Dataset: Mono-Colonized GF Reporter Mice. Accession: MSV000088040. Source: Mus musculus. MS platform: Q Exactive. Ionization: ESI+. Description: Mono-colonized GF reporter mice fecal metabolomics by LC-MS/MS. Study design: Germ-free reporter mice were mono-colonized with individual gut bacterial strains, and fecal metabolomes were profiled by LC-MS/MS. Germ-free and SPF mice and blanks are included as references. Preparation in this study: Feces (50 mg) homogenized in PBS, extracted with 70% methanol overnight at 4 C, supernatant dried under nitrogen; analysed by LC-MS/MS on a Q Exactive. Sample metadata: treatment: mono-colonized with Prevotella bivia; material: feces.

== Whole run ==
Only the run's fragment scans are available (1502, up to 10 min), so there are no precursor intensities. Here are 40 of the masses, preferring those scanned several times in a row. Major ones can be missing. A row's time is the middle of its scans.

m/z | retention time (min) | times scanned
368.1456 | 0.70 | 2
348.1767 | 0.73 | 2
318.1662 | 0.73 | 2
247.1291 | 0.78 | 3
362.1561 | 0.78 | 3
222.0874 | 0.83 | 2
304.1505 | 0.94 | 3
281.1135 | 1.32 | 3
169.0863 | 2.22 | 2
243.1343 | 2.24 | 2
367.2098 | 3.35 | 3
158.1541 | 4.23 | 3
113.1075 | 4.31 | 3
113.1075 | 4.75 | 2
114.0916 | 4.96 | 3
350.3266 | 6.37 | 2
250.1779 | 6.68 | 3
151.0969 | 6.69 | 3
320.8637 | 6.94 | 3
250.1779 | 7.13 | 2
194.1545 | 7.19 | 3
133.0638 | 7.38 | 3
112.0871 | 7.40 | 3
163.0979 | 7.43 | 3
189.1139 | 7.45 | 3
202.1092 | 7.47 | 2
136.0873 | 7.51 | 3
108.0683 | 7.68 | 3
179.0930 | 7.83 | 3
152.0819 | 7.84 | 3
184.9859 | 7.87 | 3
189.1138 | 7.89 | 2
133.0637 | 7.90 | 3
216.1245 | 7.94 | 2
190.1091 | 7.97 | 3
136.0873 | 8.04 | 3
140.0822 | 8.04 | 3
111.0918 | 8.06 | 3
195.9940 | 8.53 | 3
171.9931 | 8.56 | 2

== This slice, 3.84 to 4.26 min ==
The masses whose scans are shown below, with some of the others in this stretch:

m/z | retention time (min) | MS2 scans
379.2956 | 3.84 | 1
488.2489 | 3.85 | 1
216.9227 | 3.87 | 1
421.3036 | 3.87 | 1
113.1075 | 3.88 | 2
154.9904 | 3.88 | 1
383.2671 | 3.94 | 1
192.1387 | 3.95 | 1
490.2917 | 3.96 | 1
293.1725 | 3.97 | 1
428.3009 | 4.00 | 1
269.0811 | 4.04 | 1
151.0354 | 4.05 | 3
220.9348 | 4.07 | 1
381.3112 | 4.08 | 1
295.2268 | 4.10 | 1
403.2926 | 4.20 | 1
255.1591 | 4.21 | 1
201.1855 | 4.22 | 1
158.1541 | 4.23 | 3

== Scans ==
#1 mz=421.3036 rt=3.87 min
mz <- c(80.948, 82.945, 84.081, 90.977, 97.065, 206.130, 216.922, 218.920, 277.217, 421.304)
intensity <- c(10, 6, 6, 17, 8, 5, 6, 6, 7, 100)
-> Composition C22H42N2NaO4+; not identified further. This ion alone may not settle the call.

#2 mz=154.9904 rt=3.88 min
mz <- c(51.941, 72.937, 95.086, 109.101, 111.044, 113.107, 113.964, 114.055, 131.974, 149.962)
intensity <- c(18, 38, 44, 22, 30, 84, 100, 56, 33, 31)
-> Likely iron adduct ion: FeC4H7N2O+. This scan alone may not settle the call.

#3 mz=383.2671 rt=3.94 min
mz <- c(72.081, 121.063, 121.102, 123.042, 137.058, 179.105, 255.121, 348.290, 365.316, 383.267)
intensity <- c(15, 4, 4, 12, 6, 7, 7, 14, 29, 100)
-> Composition C22H36N2NaO2+; not identified further. This ion alone may not settle the call.

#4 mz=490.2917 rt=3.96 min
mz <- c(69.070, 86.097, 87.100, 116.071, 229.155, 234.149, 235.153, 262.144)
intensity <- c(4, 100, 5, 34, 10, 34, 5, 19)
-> Ion formula probably C26H40N3O6+.
Annotated peaks: 69.070: C5H9+ | 86.097: C5H12N+ | 116.071: C5H10NO2+ | 229.155: C11H21N2O3+ | 234.149: C14H20NO2+ | 262.144: C15H20NO3+

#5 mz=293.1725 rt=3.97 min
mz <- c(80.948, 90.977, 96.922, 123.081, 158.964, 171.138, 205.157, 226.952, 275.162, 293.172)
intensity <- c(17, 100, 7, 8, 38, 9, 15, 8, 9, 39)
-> Ion formula probably C15H26NaO4+. Some main peaks are unassigned, so the spectrum may be mixed.

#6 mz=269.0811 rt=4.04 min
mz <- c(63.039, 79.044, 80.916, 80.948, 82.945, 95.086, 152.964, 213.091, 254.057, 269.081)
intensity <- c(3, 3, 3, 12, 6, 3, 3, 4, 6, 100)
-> Likely formula C16H12O4 ([M+H]+, ion C16H13O4+).

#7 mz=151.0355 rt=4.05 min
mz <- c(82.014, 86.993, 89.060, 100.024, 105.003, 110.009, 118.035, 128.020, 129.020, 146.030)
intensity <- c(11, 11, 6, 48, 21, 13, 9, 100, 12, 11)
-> Likely magnesium adduct ion: MgC5H7N2O2+.

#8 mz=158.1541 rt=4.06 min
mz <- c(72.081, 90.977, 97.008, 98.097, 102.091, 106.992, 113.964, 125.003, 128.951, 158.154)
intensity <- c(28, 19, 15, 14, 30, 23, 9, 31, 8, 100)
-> Composition C9H20NO+; not identified further.

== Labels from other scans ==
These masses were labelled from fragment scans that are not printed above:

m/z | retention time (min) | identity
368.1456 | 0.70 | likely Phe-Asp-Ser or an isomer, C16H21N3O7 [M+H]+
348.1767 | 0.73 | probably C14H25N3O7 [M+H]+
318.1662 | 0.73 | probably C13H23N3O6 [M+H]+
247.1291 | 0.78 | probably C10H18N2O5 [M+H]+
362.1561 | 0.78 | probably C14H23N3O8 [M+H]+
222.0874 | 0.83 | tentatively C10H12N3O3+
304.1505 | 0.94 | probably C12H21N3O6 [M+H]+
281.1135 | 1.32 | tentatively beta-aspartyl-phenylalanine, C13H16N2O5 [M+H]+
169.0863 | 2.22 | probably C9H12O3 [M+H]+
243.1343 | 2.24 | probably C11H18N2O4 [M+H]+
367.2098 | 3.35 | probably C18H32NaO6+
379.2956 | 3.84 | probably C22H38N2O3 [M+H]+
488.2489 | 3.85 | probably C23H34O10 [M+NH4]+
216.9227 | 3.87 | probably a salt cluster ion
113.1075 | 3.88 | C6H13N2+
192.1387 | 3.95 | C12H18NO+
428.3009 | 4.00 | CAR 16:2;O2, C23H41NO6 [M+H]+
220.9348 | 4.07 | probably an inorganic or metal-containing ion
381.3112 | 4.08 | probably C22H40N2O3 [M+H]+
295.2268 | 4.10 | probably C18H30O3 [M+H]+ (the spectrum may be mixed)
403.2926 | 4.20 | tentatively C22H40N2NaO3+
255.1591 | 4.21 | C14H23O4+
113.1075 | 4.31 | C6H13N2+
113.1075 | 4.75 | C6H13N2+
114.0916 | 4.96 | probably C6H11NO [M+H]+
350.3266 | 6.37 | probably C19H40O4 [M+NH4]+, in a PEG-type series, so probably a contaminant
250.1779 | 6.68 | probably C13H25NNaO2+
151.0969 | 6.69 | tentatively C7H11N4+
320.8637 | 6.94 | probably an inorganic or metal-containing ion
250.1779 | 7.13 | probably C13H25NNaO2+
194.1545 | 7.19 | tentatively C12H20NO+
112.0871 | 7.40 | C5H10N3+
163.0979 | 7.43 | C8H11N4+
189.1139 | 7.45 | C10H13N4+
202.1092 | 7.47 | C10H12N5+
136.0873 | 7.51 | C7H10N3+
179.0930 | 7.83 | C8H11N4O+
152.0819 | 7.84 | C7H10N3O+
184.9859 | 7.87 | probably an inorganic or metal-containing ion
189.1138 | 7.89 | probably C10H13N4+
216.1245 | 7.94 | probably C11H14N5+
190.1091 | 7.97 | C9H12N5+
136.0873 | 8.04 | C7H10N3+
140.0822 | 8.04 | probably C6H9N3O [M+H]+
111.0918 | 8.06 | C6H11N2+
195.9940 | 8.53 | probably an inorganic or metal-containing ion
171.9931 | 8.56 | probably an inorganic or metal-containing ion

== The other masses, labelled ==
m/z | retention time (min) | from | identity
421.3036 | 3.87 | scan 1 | probably C22H42N2NaO4+
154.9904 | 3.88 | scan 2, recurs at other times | probably an iron adduct ion (perhaps background, or a peak's tail)
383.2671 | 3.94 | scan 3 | probably C22H36N2NaO2+
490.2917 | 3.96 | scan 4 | tentatively C26H40N3O6+
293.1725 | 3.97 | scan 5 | tentatively C15H26NaO4+ (the spectrum may be mixed)
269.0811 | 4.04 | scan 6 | probably C16H12O4 [M+H]+
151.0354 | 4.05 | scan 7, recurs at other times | probably a magnesium adduct ion (perhaps background, or a peak's tail)
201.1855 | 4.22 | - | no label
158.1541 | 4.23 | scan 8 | probably C9H20NO+
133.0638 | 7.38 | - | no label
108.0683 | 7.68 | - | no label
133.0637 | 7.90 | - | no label